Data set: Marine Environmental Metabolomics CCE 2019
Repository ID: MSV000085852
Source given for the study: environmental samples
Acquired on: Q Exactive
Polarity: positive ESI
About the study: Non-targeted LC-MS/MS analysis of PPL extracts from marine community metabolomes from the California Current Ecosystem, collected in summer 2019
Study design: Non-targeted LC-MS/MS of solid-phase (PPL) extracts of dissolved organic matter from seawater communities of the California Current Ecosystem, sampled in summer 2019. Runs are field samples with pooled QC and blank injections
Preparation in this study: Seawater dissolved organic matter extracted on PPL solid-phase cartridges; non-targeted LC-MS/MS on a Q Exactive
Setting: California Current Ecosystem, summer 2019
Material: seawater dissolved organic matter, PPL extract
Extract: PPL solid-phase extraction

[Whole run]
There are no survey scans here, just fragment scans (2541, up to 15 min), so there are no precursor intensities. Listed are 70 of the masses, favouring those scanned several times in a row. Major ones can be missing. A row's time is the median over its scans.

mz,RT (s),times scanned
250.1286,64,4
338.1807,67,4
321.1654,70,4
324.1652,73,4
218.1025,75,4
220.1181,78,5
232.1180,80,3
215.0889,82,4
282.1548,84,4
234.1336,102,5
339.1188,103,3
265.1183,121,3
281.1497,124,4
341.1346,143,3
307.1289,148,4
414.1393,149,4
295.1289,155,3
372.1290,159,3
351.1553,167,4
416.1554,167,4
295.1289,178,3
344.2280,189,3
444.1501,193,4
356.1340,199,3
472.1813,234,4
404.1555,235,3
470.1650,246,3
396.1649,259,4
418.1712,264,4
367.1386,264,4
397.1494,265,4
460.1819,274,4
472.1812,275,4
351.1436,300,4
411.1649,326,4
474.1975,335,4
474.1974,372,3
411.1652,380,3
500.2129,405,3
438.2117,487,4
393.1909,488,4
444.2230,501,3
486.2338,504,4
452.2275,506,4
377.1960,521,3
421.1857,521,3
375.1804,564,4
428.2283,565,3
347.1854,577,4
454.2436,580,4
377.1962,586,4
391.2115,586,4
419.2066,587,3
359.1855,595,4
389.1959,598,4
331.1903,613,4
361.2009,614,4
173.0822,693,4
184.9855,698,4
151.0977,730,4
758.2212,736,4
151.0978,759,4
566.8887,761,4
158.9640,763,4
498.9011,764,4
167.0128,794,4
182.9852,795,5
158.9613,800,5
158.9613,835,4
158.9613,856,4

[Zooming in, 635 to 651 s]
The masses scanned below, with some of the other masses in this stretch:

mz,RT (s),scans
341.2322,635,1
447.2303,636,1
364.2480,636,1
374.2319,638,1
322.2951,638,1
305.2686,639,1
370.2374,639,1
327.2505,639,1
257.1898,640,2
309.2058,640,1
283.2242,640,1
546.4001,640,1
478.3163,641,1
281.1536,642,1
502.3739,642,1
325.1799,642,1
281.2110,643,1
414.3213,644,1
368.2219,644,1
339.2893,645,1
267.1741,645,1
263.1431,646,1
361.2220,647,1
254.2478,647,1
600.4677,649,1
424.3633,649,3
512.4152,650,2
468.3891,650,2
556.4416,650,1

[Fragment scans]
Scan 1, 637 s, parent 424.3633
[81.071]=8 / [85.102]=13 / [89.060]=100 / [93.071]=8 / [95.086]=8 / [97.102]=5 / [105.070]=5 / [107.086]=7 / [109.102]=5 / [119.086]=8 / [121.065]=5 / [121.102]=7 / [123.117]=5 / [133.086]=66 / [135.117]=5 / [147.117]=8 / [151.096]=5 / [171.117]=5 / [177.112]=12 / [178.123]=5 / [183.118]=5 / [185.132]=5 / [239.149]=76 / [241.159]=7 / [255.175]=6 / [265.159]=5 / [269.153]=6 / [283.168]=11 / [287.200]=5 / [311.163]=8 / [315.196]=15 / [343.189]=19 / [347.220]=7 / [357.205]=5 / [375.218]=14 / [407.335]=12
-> Tentatively Laureth-5, CCCCCCCCCCCCOCCOCCOCCOCCOCCO or a related isomer (C22H46O6, [M+NH4]+). Confidence 0.54.
Peak assignments: 81.071 C6H9+ | 85.102 C6H13+ | 93.071 C7H9+ | 95.086 C7H11+ | 97.102 C7H13+ | 105.070 C8H9+ | 107.086 C8H11+ | 109.102 C8H13+ | 119.086 C9H11+ | 121.065 C8H9O+ | 121.102 C9H13+ | 123.117 C9H15+ | 135.117 C10H15+ | 147.117 C11H15+ | 151.096 C6H15O4+ | 171.117 C13H15+ | 178.123 C11H16NO+ | 185.132 C14H17+ | 239.149 C10H23O6+ (C12H27N lost)

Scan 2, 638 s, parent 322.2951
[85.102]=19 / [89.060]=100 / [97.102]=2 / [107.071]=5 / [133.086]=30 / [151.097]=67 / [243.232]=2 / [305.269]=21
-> Tentatively 2-[2-(2-undecoxyethoxy)ethoxy]ethanol, CCCCCCCCCCCOCCOCCOCCO or a related isomer (C17H36O4, [M+NH4]+). Confidence 0.69.
Peak assignments: 85.102 C6H13+ | 107.071 C4H11O3+ | 151.097 C6H15O4+ (C11H25N lost) | 305.269 C17H37O4+ (NH3 lost)

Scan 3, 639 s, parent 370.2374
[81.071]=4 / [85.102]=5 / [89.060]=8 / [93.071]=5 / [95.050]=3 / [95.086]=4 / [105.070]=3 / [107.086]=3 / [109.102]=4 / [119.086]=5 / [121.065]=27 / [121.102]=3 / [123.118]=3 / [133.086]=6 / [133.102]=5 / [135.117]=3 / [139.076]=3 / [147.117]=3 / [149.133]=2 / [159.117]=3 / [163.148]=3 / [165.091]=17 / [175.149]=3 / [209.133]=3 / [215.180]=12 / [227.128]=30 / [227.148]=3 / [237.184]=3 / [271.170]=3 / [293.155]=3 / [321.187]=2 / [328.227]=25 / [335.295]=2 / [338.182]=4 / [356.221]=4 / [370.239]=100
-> Tentative composition C23H32NO3+. Confidence 0.75.
Peak assignments: 81.071 C6H9+ | 85.102 C6H13+ | 93.071 C7H9+ | 95.050 C6H7O+ | 95.086 C7H11+ | 105.070 C8H9+ | 107.086 C8H11+ | 109.102 C8H13+ | 119.086 C9H11+ | 121.065 C8H9O+ | 121.102 C9H13+ | 123.118 C9H15+ | 133.102 C10H13+ | 135.117 C10H15+ | 139.076 C8H11O2+ | 147.117 C11H15+ | 149.133 C11H17+ | 159.117 C12H15+ | 163.148 C12H19+ | 165.091 C10H13O2+ | 175.149 C13H19+ (C10H13NO3 lost) | 209.133 C16H17+ (C7H15NO3 lost) | 215.180 C16H23+ (C7H9NO3 lost) | 271.170 C18H23O2+ (C5H9NO lost) | 293.155 C20H21O2+ | 321.187 C22H25O2+ | 328.227 C21H30NO2+ (C2H2O lost) | 370.239 C23H32NO3+ precursor

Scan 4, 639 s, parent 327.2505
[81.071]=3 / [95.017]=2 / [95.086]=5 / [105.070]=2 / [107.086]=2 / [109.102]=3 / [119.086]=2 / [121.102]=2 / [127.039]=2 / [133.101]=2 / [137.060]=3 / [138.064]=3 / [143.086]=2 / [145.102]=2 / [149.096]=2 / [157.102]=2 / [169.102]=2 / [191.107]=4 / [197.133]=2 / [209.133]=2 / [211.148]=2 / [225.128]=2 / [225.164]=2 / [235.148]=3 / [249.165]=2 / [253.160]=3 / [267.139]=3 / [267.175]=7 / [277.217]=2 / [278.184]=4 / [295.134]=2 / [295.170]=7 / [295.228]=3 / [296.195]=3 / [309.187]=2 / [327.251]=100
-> Appears at about the same time as scan 2, and together they fit one molecule, C17H36O4, as [M+NH4]+ there and [M+Na]+ here. So this ion is probably C17H36NaO4+.

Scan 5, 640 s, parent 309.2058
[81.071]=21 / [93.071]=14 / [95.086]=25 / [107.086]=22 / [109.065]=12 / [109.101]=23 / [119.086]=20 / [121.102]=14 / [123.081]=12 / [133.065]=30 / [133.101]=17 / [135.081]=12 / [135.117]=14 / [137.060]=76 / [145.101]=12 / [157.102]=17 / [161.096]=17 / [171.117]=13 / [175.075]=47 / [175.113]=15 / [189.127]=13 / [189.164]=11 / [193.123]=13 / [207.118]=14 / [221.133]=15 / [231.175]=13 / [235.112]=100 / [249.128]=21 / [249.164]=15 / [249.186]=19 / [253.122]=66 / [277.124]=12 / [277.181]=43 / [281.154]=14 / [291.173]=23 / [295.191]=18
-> Composition C18H29O4+; not identified further. Confidence 0.91.
Peak assignments: 81.071 C6H9+ | 93.071 C7H9+ | 95.086 C7H11+ | 107.086 C8H11+ | 109.065 C7H9O+ | 109.101 C8H13+ | 119.086 C9H11+ (C9H18O4 lost) | 121.102 C9H13+ (C9H16O4 lost) | 123.081 C8H11O+ (C10H18O3 lost) | 133.065 C9H9O+ (C9H20O3 lost) | 133.101 C10H13+ (C8H16O4 lost) | 135.081 C9H11O+ (C9H18O3 lost) | 135.117 C10H15+ (C8H14O4 lost) | 137.060 C8H9O2+ (C10H20O2 lost) | 145.101 C11H13+ (C7H16O4 lost) | 157.102 C12H13+ | 161.096 C11H13O+ (C7H16O3 lost) | 175.113 C12H15O+ (C6H14O3 lost) | 189.127 C13H17O+ (C5H12O3 lost) | 189.164 C14H21+ (C4H8O4 lost) | 193.123 C12H17O2+ (C6H12O2 lost) | 207.118 C16H15+ | 221.133 C17H17+ | 231.175 C16H23O+ (C2H6O3 lost) | 249.186 C16H25O2+ (C2H4O2 lost) | 277.181 C17H25O3+ (CH4O lost) | 295.191 C17H27O4+ (CH2 lost)

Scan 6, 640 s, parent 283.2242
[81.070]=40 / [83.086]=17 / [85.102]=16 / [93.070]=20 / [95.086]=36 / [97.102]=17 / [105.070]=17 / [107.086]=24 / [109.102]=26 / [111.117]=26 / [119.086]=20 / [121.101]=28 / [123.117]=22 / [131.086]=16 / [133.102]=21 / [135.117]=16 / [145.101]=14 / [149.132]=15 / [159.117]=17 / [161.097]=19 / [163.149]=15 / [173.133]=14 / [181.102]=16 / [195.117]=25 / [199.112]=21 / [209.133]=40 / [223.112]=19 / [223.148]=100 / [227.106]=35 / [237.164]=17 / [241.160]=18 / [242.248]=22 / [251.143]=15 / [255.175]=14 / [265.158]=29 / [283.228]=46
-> Tentative composition C17H31O3+.

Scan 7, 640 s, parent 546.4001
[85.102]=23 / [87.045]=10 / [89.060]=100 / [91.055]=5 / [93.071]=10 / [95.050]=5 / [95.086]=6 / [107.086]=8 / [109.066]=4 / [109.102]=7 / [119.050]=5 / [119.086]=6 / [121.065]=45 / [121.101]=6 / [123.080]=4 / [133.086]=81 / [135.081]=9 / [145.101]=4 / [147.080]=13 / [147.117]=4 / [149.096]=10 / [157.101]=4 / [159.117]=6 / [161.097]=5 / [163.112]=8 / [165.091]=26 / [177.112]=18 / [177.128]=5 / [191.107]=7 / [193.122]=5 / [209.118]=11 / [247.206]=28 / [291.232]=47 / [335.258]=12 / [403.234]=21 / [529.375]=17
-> Tentatively CCCCCCCCCc1ccc(OCCOCCOCCOCCOCCOCCOCCO)cc1 or a related isomer (C29H52O8, [M+NH4]+). Confidence 0.52. Class: Benzene and substituted derivatives.
Ranked candidates for C29H52O8 [M+NH4]+: 22% CCCCCCCCCc1ccc(OCCOCCOCCOCCOCCOCCOCCO)cc1 | 18% CCCCCCC(C)(C)c1ccc(OCCOCCOCCOCCOCCOCCOCCO)cc1 | 60% something else
Peak assignments: 85.102 C6H13+ | 87.045 C4H7O2+ | 91.055 C7H7+ | 93.071 C7H9+ | 95.050 C6H7O+ | 95.086 C7H11+ | 107.086 C8H11+ | 109.066 C7H9O+ | 109.102 C8H13+ | 119.050 C8H7O+ | 119.086 C9H11+ | 121.065 C8H9O+ | 121.101 C9H13+ | 135.081 C9H11O+ | 145.101 C11H13+ | 147.080 C10H11O+ | 149.096 C10H13O+ | 157.101 C12H13+ | 159.117 C12H15+ | 161.097 C11H13O+ | 163.112 C11H15O+ | 165.091 C10H13O2+ | 177.128 C12H17O+ | 191.107 C12H15O2+ | 193.122 C12H17O2+ | 209.118 C12H17O3+ | 247.206 C17H27O+ | 291.232 C19H31O2+ | 403.234 C20H35O8+ (C9H21N lost) | 529.375 C29H53O8+ (NH3 lost)

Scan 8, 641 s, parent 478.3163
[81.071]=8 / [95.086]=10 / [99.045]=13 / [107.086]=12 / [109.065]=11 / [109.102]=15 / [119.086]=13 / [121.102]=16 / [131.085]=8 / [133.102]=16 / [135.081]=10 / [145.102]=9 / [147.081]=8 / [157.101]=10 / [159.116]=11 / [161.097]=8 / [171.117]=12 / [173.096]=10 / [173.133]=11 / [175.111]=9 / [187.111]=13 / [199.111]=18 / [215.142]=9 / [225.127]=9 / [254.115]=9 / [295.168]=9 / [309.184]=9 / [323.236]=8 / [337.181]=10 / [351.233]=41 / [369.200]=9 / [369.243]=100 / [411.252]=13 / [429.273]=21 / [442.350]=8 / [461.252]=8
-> Likely formula C27H40O6 ([M+NH4]+, ion C27H44NO6+). Confidence 0.84.
Peak assignments: 81.071 C6H9+ | 95.086 C7H11+ | 99.045 C5H7O2+ | 107.086 C8H11+ | 109.065 C7H9O+ | 109.102 C8H13+ | 119.086 C9H11+ | 121.102 C9H13+ | 131.085 C10H11+ | 133.102 C10H13+ | 135.081 C9H11O+ | 145.102 C11H13+ | 147.081 C10H11O+ | 157.101 C12H13+ | 159.116 C12H15+ | 161.097 C11H13O+ | 171.117 C13H15+ | 173.133 C13H17+ | 187.111 C13H15O+ | 199.111 C14H15O+ | 225.127 C16H17O+ | 351.233 C24H31O2+ | 369.243 C24H33O3+

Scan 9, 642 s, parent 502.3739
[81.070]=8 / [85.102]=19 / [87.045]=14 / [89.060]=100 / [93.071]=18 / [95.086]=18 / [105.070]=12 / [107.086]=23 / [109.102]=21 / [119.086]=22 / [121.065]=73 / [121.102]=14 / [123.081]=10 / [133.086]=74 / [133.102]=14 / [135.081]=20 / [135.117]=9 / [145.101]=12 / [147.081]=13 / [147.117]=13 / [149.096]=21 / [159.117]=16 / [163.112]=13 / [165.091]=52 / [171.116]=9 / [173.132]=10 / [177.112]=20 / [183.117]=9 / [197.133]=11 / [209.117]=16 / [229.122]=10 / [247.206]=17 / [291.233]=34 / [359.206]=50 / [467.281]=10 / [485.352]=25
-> Likely formula C27H48O7 ([M+NH4]+, ion C27H52NO7+). Confidence 0.94.
Ranked candidates for C27H48O7 [M+NH4]+: 21% CCCCCCC(C)(C)c1ccc(OCCOCCOCCOCCOCCOCCO)cc1 | 14% CCCCCCCCCc1ccc(OCCOCCOCCOCCOCCOCCO)cc1 | 65% something else
Peak assignments: 81.070 C6H9+ | 85.102 C6H13+ | 87.045 C4H7O2+ | 93.071 C7H9+ | 95.086 C7H11+ | 105.070 C8H9+ | 107.086 C8H11+ | 109.102 C8H13+ | 119.086 C9H11+ | 121.065 C8H9O+ | 121.102 C9H13+ | 123.081 C8H11O+ | 133.102 C10H13+ | 135.081 C9H11O+ | 135.117 C10H15+ | 145.101 C11H13+ | 147.081 C10H11O+ | 147.117 C11H15+ | 149.096 C10H13O+ | 159.117 C12H15+ | 163.112 C11H15O+ | 165.091 C10H13O2+ | 171.116 C13H15+ | 183.117 C14H15+ | 197.133 C15H17+ | 209.117 C12H17O3+ | 229.122 C15H17O2+ | 247.206 C17H27O+ | 359.206 C18H31O7+ (C9H21N lost)

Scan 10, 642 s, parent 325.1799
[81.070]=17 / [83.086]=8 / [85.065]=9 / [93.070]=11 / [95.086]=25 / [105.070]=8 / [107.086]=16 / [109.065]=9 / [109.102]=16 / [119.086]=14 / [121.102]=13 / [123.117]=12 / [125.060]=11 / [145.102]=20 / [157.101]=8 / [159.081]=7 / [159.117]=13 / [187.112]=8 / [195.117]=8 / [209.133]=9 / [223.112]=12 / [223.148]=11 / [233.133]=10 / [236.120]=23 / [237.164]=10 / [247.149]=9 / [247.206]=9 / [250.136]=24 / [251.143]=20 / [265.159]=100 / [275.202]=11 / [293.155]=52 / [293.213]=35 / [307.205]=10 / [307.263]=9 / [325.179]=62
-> Tentative composition C21H25O3+. Confidence 0.83.
Peak assignments: 81.070 C6H9+ | 83.086 C6H11+ | 85.065 C5H9O+ | 93.070 C7H9+ | 95.086 C7H11+ | 105.070 C8H9+ | 107.086 C8H11+ | 109.065 C7H9O+ | 109.102 C8H13+ | 119.086 C9H11+ | 121.102 C9H13+ | 123.117 C9H15+ | 125.060 C7H9O2+ | 145.102 C11H13+ (C10H12O3 lost) | 157.101 C12H13+ (C9H12O3 lost) | 159.081 C11H11O+ (C10H14O2 lost) | 159.117 C12H15+ (C9H10O3 lost) | 187.112 C13H15O+ (C8H10O2 lost) | 195.117 C15H15+ (C6H10O3 lost) | 209.133 C16H17+ (C5H8O3 lost) | 223.112 C16H15O+ (C5H10O2 lost) | 233.133 C18H17+ (C3H8O3 lost) | 236.120 C17H16O+• | 237.164 C18H21+ (C3H4O3 lost) | 247.149 C19H19+ (C2H6O3 lost) | 250.136 C18H18O+• | 265.159 C19H21O+ (C2H4O2 lost) | 293.155 C20H21O2+ (CH4O lost) | 325.179 C21H25O3+ precursor

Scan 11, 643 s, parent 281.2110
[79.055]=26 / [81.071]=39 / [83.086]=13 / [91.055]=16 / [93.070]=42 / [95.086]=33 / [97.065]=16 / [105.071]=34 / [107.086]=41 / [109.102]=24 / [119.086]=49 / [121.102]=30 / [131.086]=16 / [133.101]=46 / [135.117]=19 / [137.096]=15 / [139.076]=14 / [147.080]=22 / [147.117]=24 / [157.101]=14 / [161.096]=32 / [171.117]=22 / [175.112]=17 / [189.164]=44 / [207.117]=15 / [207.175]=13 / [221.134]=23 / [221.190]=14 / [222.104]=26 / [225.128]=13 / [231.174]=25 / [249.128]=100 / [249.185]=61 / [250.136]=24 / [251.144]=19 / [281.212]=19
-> Composition C17H29O3+; not identified further. Confidence 0.99.
Peak assignments: 79.055 C6H7+ | 81.071 C6H9+ | 83.086 C6H11+ (C11H18O3 lost) | 91.055 C7H7+ (C10H22O3 lost) | 93.070 C7H9+ (C10H20O3 lost) | 95.086 C7H11+ (C10H18O3 lost) | 97.065 C6H9O+ (C11H20O2 lost) | 105.071 C8H9+ (C9H20O3 lost) | 107.086 C8H11+ (C9H18O3 lost) | 109.102 C8H13+ (C9H16O3 lost) | 119.086 C9H11+ (C8H18O3 lost) | 121.102 C9H13+ (C8H16O3 lost) | 131.086 C10H11+ | 133.101 C10H13+ (C7H16O3 lost) | 135.117 C10H15+ (C7H14O3 lost) | 137.096 C9H13O+ (C8H16O2 lost) | 139.076 C8H11O2+ (C9H18O lost) | 147.080 C10H11O+ | 147.117 C11H15+ (C6H14O3 lost) | 189.164 C14H21+ (C3H8O3 lost) | 207.175 C14H23O+ (C3H6O2 lost) | 221.190 C15H25O+ (C2H4O2 lost) | 249.185 C16H25O2+ (CH4O lost) | 281.212 C17H29O3+ precursor

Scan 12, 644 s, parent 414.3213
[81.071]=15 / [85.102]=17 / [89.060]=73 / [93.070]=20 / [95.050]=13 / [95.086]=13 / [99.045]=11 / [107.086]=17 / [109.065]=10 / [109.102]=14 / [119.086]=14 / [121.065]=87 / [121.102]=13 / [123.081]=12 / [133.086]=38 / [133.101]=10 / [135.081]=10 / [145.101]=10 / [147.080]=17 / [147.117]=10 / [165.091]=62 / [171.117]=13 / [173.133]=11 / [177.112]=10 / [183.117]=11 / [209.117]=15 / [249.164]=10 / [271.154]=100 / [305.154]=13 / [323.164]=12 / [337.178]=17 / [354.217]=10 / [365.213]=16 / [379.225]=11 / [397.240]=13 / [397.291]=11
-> Likely formula C23H40O5 ([M+NH4]+, ion C23H44NO5+). Confidence 0.92.
Peak assignments: 81.071 C6H9+ | 85.102 C6H13+ | 93.070 C7H9+ | 95.050 C6H7O+ | 95.086 C7H11+ | 99.045 C5H7O2+ | 107.086 C8H11+ | 109.065 C7H9O+ | 109.102 C8H13+ | 119.086 C9H11+ | 121.065 C8H9O+ | 121.102 C9H13+ | 123.081 C8H11O+ | 133.101 C10H13+ | 135.081 C9H11O+ | 145.101 C11H13+ | 147.080 C10H11O+ | 147.117 C11H15+ | 165.091 C10H13O2+ | 171.117 C13H15+ | 173.133 C13H17+ | 183.117 C14H15+ | 209.117 C12H17O3+

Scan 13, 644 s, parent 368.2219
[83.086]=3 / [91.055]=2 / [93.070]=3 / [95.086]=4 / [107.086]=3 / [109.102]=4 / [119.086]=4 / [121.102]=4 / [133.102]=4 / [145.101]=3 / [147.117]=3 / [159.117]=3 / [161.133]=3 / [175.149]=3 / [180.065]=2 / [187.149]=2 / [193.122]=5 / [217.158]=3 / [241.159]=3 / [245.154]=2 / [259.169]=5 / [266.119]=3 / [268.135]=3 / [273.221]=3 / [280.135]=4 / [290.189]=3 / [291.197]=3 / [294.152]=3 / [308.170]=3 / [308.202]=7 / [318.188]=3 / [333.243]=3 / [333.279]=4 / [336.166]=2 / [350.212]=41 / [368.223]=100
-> Composition C23H30NO3+; not identified further. Confidence 1.00.
Peak assignments: 83.086 C6H11+ | 91.055 C7H7+ | 93.070 C7H9+ | 95.086 C7H11+ | 107.086 C8H11+ | 109.102 C8H13+ | 119.086 C9H11+ | 121.102 C9H13+ | 133.102 C10H13+ | 145.101 C11H13+ | 147.117 C11H15+ | 159.117 C12H15+ | 161.133 C12H17+ | 175.149 C13H19+ (C10H11NO3 lost) | 180.065 C9H10NO3+ (C14H20 lost) | 187.149 C14H19+ (C9H11NO3 lost) | 193.122 C12H17O2+ (C11H13NO lost) | 241.159 C17H21O+ (C6H9NO2 lost) | 245.154 C16H21O2+ (C7H9NO lost) | 266.119 C17H16NO2+ (C6H14O lost) | 268.135 C17H18NO2+ (C6H12O lost) | 280.135 C18H18NO2+ (C5H12O lost) | 291.197 C18H27O3+ (C5H3N lost) | 308.202 C21H26NO+ (C2H4O2 lost) | 350.212 C23H28NO2+ (H2O lost) | 368.223 C23H30NO3+ precursor

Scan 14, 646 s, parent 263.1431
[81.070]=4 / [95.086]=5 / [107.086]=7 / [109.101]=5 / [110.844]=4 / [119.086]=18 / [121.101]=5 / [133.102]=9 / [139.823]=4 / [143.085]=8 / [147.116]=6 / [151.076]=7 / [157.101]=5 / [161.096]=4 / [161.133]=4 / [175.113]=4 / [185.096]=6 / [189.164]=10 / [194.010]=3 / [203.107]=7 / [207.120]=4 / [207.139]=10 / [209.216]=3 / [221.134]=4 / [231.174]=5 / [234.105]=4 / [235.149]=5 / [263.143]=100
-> Composition C19H19O+; not identified further. This ion alone may not settle the call. Confidence 0.94.
Peak assignments: 81.070 C6H9+ (C13H10O lost) | 95.086 C7H11+ (C12H8O lost) | 107.086 C8H11+ (C11H8O lost) | 109.101 C8H13+ (C11H6O lost) | 119.086 C9H11+ (C10H8O lost) | 121.101 C9H13+ (C10H6O lost) | 133.102 C10H13+ (C9H6O lost) | 143.085 C11H11+ (C8H8O lost) | 147.116 C11H15+ (C8H4O lost) | 157.101 C12H13+ (C7H6O lost) | 161.096 C11H13O+ (C8H6 lost) | 175.113 C12H15O+ (C7H4 lost) | 185.096 C13H13O+ (C6H6 lost) | 221.134 C17H17+ (C2H2O lost) | 234.105 C17H14O+• | 235.149 C18H19+ (CO lost) | 263.143 C19H19O+ precursor

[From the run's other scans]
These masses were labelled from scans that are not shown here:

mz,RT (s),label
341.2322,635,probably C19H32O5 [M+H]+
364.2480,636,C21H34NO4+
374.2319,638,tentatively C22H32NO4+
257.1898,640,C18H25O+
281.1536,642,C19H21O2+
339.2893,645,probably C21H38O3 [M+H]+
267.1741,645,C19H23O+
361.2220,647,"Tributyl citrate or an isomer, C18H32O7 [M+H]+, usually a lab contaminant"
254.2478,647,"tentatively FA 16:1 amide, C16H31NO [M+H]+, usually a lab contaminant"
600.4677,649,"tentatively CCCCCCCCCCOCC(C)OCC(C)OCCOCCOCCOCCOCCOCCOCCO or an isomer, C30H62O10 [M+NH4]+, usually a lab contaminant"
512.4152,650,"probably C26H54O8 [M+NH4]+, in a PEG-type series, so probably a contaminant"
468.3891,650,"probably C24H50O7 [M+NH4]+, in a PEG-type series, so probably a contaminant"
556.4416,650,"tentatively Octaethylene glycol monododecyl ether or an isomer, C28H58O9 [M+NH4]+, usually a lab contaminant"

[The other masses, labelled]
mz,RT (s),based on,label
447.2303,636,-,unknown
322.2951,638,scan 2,"tentatively 2-[2-(2-undecoxyethoxy)ethoxy]ethanol or an isomer, C17H36O4 [M+NH4]+, usually a lab contaminant"
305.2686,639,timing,"probably [M+H]+ of the molecule that gives 322.2951 (tentatively 2-[2-(2-undecoxyethoxy)ethoxy]ethanol or an isomer), usually a lab contaminant"
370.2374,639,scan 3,tentatively C23H32NO3+
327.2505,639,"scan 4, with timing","probably [M+Na]+ of the molecule that gives 322.2951 (tentatively 2-[2-(2-undecoxyethoxy)ethoxy]ethanol or an isomer), usually a lab contaminant"
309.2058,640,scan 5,C18H29O4+
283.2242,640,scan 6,tentatively C17H31O3+
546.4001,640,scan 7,"tentatively CCCCCCCCCc1ccc(OCCOCCOCCOCCOCCOCCOCCO)cc1 or an isomer, C29H52O8 [M+NH4]+, usually a lab contaminant"
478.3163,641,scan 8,probably C27H40O6 [M+NH4]+
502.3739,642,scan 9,probably C27H48O7 [M+NH4]+
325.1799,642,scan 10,tentatively C21H25O3+
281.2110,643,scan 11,C17H29O3+
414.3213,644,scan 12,probably C23H40O5 [M+NH4]+
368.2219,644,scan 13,C23H30NO3+
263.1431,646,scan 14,probably C19H19O+
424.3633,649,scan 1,"tentatively Laureth-5 or an isomer, C22H46O6 [M+NH4]+, usually a lab contaminant"

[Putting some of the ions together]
- At 638 s, 3 masses probably come from one molecule, tentatively 2-[2-(2-undecoxyethoxy)ethoxy]ethanol or an isomer (C17H36O4), usually a lab contaminant: 322.2951 [M+NH4]+, 305.2686 [M+H]+ and 327.2505 [M+Na]+.